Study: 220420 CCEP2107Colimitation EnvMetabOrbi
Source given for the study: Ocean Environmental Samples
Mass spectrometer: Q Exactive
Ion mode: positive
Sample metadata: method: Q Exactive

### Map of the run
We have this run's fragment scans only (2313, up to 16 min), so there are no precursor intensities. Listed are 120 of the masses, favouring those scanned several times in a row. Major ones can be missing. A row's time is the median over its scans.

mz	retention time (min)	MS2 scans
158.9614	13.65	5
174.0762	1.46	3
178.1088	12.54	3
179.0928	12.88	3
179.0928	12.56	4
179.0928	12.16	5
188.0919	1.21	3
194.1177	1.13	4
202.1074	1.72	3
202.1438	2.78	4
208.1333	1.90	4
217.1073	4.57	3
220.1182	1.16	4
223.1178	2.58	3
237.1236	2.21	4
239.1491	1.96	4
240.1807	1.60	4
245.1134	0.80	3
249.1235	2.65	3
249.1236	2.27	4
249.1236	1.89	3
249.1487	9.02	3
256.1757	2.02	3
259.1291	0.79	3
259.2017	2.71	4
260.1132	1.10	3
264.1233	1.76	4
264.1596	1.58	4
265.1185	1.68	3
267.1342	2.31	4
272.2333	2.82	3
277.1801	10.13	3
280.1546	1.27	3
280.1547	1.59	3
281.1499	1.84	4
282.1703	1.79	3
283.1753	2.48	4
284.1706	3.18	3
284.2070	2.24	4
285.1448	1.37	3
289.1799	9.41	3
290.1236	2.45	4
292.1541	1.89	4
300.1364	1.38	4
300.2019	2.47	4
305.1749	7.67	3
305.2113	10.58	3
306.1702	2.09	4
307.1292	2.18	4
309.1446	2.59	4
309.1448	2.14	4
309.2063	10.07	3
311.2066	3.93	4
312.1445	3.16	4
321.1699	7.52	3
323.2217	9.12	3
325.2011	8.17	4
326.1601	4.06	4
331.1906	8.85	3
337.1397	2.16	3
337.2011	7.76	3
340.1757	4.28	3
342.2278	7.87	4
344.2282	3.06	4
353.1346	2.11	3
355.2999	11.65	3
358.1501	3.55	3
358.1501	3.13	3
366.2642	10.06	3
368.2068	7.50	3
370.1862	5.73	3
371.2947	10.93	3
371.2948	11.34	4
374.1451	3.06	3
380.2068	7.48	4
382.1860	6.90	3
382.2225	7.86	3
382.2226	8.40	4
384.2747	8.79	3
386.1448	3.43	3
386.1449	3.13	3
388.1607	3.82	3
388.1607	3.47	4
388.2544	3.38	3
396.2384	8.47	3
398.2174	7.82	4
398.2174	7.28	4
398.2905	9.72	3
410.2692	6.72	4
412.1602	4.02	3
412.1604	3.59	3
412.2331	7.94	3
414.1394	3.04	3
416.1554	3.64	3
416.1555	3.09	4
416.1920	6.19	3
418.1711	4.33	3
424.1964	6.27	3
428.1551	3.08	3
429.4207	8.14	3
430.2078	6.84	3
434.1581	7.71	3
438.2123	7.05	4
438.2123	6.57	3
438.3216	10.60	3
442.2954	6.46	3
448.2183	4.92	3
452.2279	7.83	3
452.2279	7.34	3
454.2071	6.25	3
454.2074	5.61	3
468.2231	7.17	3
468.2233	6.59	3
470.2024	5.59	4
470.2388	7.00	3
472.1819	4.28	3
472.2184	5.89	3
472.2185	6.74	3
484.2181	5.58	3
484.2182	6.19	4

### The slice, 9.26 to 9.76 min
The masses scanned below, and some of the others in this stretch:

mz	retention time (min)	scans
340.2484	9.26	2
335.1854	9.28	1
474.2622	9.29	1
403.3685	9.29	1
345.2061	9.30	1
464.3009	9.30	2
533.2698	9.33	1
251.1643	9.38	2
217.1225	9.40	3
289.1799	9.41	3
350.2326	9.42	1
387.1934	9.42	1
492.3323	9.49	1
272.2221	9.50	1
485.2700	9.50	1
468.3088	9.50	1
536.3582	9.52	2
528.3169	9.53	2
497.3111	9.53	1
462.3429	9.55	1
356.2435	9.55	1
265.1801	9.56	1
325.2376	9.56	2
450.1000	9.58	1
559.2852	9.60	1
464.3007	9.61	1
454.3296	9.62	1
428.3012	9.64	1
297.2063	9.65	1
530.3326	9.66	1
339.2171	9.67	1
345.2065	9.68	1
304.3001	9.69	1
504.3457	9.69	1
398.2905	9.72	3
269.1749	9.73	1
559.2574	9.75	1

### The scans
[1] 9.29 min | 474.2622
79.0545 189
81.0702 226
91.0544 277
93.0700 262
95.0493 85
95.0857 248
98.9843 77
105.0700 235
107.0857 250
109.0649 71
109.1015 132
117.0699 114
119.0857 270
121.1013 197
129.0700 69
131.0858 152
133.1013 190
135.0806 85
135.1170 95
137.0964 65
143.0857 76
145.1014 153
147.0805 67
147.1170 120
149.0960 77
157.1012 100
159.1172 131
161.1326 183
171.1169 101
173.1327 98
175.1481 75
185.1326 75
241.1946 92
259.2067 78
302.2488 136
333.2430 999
Level 3: LPE 18:4 | C23H40NO7P | [M+H]+.
Annotated peaks:
333.2430 C21H33O3+ (loss of C2H8NO4P)
302.2488 C20H32NO+ (loss of C3H9O6P)
259.2067 C18H27O+
241.1946 C18H25+
185.1326 C14H17+
175.1481 C13H19+
173.1327 C13H17+
171.1169 C13H15+
161.1326 C12H17+
159.1172 C12H15+
157.1012 C12H13+
149.0960 C10H13O+
147.1170 C11H15+
147.0805 C10H11O+
145.1014 C11H13+
143.0857 C11H11+
137.0964 C9H13O+
135.1170 C10H15+
135.0806 C9H11O+
133.1013 C10H13+
131.0858 C10H11+
129.0700 C10H9+
121.1013 C9H13+
119.0857 C9H11+
117.0699 C9H9+
109.1015 C8H13+
109.0649 C7H9O+
107.0857 C8H11+
105.0700 C8H9+
98.9843 H4O4P+
95.0857 C7H11+
95.0493 C6H7O+
93.0700 C7H9+
91.0544 C7H7+
81.0702 C6H9+
79.0545 C6H7+

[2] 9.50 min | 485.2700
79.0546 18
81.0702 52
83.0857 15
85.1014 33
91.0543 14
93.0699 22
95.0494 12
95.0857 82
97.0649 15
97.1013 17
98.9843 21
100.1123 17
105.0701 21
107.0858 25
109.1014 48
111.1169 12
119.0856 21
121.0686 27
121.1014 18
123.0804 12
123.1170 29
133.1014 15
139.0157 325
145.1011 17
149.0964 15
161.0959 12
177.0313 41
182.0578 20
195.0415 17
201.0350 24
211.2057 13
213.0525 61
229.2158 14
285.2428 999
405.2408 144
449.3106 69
By mass alone: 95.0857 C7H11+, 81.0702 C6H9+.

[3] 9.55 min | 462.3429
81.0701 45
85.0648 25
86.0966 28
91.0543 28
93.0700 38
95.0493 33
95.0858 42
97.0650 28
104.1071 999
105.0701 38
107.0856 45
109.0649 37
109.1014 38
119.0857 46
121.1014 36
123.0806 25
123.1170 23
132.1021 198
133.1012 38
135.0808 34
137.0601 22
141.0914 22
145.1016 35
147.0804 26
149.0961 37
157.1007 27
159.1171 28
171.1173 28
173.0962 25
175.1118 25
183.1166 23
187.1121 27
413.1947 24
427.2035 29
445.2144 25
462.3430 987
Tentatively LDGCC 14:0, CCCCCCCCCCCCCC(=O)OCC(O)COC(OCC[N+](C)(C)C)C(=O)[O-] or a related isomer (C24H47NO7, [M+H]+). Confidence 0.64.
Annotated peaks:
462.3430 C24H48NO7+ (precursor)
132.1021 C6H14NO2+
119.0857 C9H11+
107.0856 C8H11+
104.1071 C5H14NO+
95.0858 C7H11+
81.0701 C6H9+
Ranked candidates for C24H47NO7 [M+H]+:
LDGCC 14:0, CCCCCCCCCCCCCC(=O)OCC(O)COC(OCC[N+](C)(C)C)C(=O)[O-], p=0.43
none of these, p=0.57

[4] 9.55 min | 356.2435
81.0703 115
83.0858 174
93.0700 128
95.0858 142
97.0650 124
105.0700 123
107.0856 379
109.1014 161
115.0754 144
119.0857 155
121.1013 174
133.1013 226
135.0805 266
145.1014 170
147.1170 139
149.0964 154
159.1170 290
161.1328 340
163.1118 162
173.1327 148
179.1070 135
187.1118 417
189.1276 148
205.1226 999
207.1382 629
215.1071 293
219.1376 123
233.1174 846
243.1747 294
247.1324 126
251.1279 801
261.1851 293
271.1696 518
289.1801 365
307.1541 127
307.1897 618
Likely calcium adduct ion: CaC14H37N4O2Na+. Confidence 0.50.

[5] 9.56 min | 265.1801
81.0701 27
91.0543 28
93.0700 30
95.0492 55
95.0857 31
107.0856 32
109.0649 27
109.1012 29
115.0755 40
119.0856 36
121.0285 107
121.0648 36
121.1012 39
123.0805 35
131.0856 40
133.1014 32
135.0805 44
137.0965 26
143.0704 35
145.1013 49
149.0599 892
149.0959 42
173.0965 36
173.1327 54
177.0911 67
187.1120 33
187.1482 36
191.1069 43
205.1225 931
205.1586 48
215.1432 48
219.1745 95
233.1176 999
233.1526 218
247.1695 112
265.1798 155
Ion C16H25O3+, likely [M+H]+ of C16H24O3; structure open. Confidence 0.83.
Annotated peaks:
265.1798 C16H25O3+ (precursor)
247.1695 C16H23O2+ (loss of H2O)
219.1745 C15H23O+ (loss of CH2O2)
215.1432 C15H19O+
205.1586 C14H21O+ (loss of C2H4O2)
205.1225 C13H17O2+ (loss of C3H8O)
191.1069 C12H15O2+ (loss of C4H10O)
177.0911 C11H13O2+ (loss of C5H12O)
173.1327 C13H17+ (loss of C3H8O3)
149.0959 C10H13O+ (loss of C6H12O2)
149.0599 C9H9O2+ (loss of C7H16O)
145.1013 C11H13+ (loss of C5H12O3)
135.0805 C9H11O+ (loss of C7H14O2)
121.0285 C7H5O2+ (loss of C9H20O)
115.0755 C6H11O2+ (loss of C10H14O)
95.0492 C6H7O+ (loss of C10H18O2)

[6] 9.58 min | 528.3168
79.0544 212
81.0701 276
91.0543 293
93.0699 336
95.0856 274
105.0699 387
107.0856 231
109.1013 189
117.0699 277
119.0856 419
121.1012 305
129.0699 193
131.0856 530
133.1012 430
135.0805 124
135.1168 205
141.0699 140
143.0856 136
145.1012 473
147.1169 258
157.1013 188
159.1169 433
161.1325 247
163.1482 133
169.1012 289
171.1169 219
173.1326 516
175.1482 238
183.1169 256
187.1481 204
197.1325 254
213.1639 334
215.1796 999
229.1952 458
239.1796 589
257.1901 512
Tentative composition C27H46NO9+. Confidence 0.60.
Annotated peaks:
257.1901 C18H25O+
239.1796 C18H23+
229.1952 C17H25+
215.1796 C16H23+
213.1639 C16H21+
197.1325 C15H17+
187.1481 C14H19+
183.1169 C14H15+
175.1482 C13H19+
173.1326 C13H17+
171.1169 C13H15+
169.1012 C13H13+
163.1482 C12H19+
161.1325 C12H17+
159.1169 C12H15+
157.1013 C12H13+
147.1169 C11H15+
145.1012 C11H13+
143.0856 C11H11+
141.0699 C11H9+
135.1168 C10H15+
135.0805 C9H11O+
133.1012 C10H13+
131.0856 C10H11+
129.0699 C10H9+
121.1012 C9H13+
119.0856 C9H11+
117.0699 C9H9+
109.1013 C8H13+
107.0856 C8H11+
105.0699 C8H9+
95.0856 C7H11+
93.0699 C7H9+
91.0543 C7H7+
81.0701 C6H9+
79.0544 C6H7+

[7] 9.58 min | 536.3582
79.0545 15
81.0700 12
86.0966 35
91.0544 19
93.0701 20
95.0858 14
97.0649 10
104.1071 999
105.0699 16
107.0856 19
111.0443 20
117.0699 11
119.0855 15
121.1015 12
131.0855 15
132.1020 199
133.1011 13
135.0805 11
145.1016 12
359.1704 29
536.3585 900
Likely LDGCC 20:5, CCC=CCC=CCC=CCC=CCC=CCCCC(=O)OCC(O)COC(OCC[N+](C)(C)C)C(=O)[O-] or a close isomer (C30H49NO7, [M+H]+). Confidence 0.78.
Annotated peaks:
536.3585 C30H50NO7+ (precursor)
132.1020 C6H14NO2+
104.1071 C5H14NO+
Ranked candidates for C30H49NO7 [M+H]+:
LDGCC 20:5, CCC=CCC=CCC=CCC=CCC=CCCCC(=O)OCC(O)COC(OCC[N+](C)(C)C)C(=O)[O-], p=0.24
none of these, p=0.76

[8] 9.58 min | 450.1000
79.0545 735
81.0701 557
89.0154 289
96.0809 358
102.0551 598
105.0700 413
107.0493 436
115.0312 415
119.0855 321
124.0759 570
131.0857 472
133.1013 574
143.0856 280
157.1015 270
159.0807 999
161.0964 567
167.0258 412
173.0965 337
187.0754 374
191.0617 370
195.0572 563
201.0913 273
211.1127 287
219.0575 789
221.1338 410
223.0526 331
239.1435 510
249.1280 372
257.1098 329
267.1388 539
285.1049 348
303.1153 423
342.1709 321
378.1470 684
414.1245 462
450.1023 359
Precursor loses HCl to 414.1245. By mass alone: 157.1015 C12H13+, 143.0856 C11H11+, 133.1013 C10H13+, 131.0857 C10H11+, 124.0759 C7H10NO+, 119.0855 C9H11+, 107.0493 C7H7O+, 105.0700 C8H9+, 102.0551 C4H8NO2+, 96.0809 C6H10N+, 81.0701 C6H9+, 79.0545 C6H7+.

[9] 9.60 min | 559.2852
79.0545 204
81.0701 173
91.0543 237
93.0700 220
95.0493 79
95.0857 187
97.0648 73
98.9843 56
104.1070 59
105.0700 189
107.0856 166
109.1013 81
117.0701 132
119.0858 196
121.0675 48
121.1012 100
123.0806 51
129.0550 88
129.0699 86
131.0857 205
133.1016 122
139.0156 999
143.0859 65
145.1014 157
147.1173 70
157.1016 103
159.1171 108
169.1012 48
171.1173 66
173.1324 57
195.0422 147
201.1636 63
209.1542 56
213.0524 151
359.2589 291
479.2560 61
Tentative composition C28H48O7PS+. Confidence 0.85.
Annotated peaks:
479.2560 C26H40O6P+
359.2589 C23H35O3+
213.0524 C6H14O6P+
209.1542 C13H21O2+
201.1636 C15H21+
195.0422 C6H12O5P+
173.1324 C13H17+
171.1173 C13H15+
169.1012 C13H13+
159.1171 C12H15+
157.1016 C12H13+
147.1173 C11H15+
145.1014 C11H13+
143.0859 C11H11+
139.0156 C3H8O4P+
133.1016 C10H13+
131.0857 C10H11+
129.0699 C10H9+
129.0550 C6H9O3+
123.0806 C8H11O+
121.1012 C9H13+
121.0675 C5H13OS+
119.0858 C9H11+
117.0701 C9H9+
109.1013 C8H13+
107.0856 C8H11+
105.0700 C8H9+
98.9843 H4O4P+
97.0648 C6H9O+
95.0857 C7H11+
95.0493 C6H7O+
93.0700 C7H9+
91.0543 C7H7+
81.0701 C6H9+
79.0545 C6H7+

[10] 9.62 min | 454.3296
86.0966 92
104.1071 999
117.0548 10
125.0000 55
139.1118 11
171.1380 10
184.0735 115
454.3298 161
A weak lead: LPC O-14:0, C22H48NO6P, [M+H]+. Confidence 0.54.
Annotated peaks:
454.3298 C22H49NO6P+ (precursor)
184.0735 C5H15NO4P+
125.0000 C2H6O4P+
104.1071 C5H14NO+
86.0966 C5H12N+

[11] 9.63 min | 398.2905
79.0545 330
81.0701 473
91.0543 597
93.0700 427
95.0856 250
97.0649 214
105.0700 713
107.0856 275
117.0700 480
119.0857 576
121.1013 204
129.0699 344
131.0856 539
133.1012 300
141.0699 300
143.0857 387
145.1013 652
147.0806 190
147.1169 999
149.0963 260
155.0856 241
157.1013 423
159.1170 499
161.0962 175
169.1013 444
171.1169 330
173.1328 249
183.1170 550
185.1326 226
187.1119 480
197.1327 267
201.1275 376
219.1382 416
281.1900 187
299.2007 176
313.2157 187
Ion C22H40NO5+, likely [M+NH4]+ of C22H36O5; structure open. Confidence 0.79.
Annotated peaks:
313.2157 C21H29O2+
299.2007 C20H27O2+
281.1900 C20H25O+
201.1275 C14H17O+
197.1327 C15H17+
187.1119 C13H15O+
185.1326 C14H17+
183.1170 C14H15+
173.1328 C13H17+
171.1169 C13H15+
169.1013 C13H13+
161.0962 C11H13O+
159.1170 C12H15+
157.1013 C12H13+
155.0856 C12H11+
149.0963 C10H13O+
147.1169 C11H15+
147.0806 C10H11O+
145.1013 C11H13+
143.0857 C11H11+
141.0699 C11H9+
133.1012 C10H13+
131.0856 C10H11+
129.0699 C10H9+
121.1013 C9H13+
119.0857 C9H11+
117.0700 C9H9+
107.0856 C8H11+
105.0700 C8H9+
97.0649 C6H9O+
95.0856 C7H11+
93.0700 C7H9+
91.0543 C7H7+
81.0701 C6H9+
79.0545 C6H7+

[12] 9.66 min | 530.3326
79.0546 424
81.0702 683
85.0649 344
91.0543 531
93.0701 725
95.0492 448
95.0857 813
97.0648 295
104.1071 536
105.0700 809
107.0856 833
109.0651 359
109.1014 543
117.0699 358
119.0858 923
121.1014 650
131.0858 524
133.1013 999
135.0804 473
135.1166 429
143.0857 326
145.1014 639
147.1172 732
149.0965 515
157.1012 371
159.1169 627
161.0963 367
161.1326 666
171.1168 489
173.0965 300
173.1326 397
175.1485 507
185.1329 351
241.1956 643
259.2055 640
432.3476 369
Composition C27H48NO9+; not identified further. This scan alone may not settle the call. Confidence 0.95.
Annotated peaks:
259.2055 C18H27O+
241.1956 C18H25+
185.1329 C14H17+
175.1485 C13H19+
173.1326 C13H17+
173.0965 C12H13O+
171.1168 C13H15+
161.1326 C12H17+
161.0963 C11H13O+
159.1169 C12H15+
157.1012 C12H13+
149.0965 C10H13O+
147.1172 C11H15+
145.1014 C11H13+
143.0857 C11H11+
135.1166 C10H15+
135.0804 C9H11O+
133.1013 C10H13+
131.0858 C10H11+
121.1014 C9H13+
119.0858 C9H11+
117.0699 C9H9+
109.1014 C8H13+
109.0651 C7H9O+
107.0856 C8H11+
105.0700 C8H9+
97.0648 C6H9O+
95.0857 C7H11+
95.0492 C6H7O+
93.0701 C7H9+
91.0543 C7H7+
85.0649 C5H9O+
81.0702 C6H9+
79.0546 C6H7+

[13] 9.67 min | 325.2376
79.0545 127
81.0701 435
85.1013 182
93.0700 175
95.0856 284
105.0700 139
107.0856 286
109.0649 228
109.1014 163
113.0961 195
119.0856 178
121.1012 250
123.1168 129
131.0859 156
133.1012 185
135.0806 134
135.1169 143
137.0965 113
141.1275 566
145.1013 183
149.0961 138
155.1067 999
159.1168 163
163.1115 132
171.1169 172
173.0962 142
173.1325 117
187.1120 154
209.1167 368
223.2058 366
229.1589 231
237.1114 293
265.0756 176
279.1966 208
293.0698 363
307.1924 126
Tentative composition C19H33O4+. Confidence 0.88.
Annotated peaks:
279.1966 C17H27O3+ (loss of C2H6O)
229.1589 C16H21O+
223.2058 C15H27O+ (loss of C4H6O3)
209.1167 C12H17O3+ (loss of C7H16O)
173.1325 C13H17+
173.0962 C12H13O+
171.1169 C13H15+
163.1115 C11H15O+ (loss of C8H18O3)
159.1168 C12H15+
155.1067 C9H15O2+ (loss of C10H18O2)
149.0961 C10H13O+ (loss of C9H20O3)
145.1013 C11H13+
141.1275 C9H17O+ (loss of C10H16O3)
137.0965 C9H13O+ (loss of C10H20O3)
135.1169 C10H15+ (loss of C9H18O4)
135.0806 C9H11O+ (loss of C10H22O3)
133.1012 C10H13+ (loss of C9H20O4)
131.0859 C10H11+
123.1168 C9H15+
121.1012 C9H13+
119.0856 C9H11+
113.0961 C7H13O+
109.1014 C8H13+
109.0649 C7H9O+
107.0856 C8H11+
105.0700 C8H9+
95.0856 C7H11+
93.0700 C7H9+
85.1013 C6H13+
81.0701 C6H9+
79.0545 C6H7+

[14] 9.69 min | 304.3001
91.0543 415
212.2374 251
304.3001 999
Benzododecinium, CCCCCCCCCCCC[N+](C)(C)Cc1ccccc1 or a close isomer (C21H38N, [M]+). Confidence 0.97. Class: Benzene and substituted derivatives.
Annotated peaks:
304.3001 C21H38N+ (precursor)
212.2374 C14H30N+ (loss of C7H8)
91.0543 C7H7+

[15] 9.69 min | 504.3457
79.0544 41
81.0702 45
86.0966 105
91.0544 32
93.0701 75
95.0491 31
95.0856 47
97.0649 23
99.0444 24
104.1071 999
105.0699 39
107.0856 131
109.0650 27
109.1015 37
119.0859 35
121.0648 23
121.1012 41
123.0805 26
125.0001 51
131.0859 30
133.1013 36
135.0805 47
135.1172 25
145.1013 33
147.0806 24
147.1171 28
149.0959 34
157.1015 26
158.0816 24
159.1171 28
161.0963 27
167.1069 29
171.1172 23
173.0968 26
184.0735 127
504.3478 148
Probably LPC O-18:3, C26H50NO6P, as [M+H]+. Confidence 0.70.
Annotated peaks:
504.3478 C26H51NO6P+ (precursor)
184.0735 C5H15NO4P+
135.0805 C9H11O+
125.0001 C2H6O4P+
121.1012 C9H13+
107.0856 C8H11+
104.1071 C5H14NO+
95.0856 C7H11+
93.0701 C7H9+
86.0966 C5H12N+
81.0702 C6H9+
79.0544 C6H7+

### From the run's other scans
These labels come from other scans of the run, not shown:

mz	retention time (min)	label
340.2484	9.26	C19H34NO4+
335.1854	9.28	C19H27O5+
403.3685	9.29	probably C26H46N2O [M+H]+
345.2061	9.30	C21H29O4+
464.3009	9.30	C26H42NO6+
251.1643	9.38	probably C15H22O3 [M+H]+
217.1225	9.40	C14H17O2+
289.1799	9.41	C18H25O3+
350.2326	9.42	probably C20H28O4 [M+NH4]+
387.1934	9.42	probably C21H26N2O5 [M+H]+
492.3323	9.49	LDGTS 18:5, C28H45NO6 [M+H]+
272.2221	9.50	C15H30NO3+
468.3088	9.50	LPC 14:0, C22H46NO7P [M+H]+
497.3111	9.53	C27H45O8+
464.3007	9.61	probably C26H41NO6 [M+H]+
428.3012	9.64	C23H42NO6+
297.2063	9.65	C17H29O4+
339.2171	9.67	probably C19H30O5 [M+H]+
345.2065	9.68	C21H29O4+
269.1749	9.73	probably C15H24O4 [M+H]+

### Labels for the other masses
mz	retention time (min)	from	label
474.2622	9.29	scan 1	LPE 18:4, C23H40NO7P [M+H]+
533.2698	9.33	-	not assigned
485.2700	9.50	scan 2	not assigned
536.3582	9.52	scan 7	likely LDGCC 20:5 or an isomer, C30H49NO7 [M+H]+
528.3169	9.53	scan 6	tentatively C27H46NO9+
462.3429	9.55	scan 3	tentatively LDGCC 14:0 or an isomer, C24H47NO7 [M+H]+
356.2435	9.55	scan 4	probably a calcium adduct ion
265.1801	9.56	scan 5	probably C16H24O3 [M+H]+
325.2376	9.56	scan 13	tentatively C19H33O4+
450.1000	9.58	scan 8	not assigned
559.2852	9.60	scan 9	tentatively C28H48O7PS+
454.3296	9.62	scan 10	tentatively LPC O-14:0, C22H48NO6P [M+H]+
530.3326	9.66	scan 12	probably C27H48NO9+
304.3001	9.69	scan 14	Benzododecinium or an isomer, C21H38N [M]+, usually a lab contaminant
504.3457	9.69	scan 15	likely LPC O-18:3, C26H50NO6P [M+H]+
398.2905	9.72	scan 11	probably C22H36O5 [M+NH4]+
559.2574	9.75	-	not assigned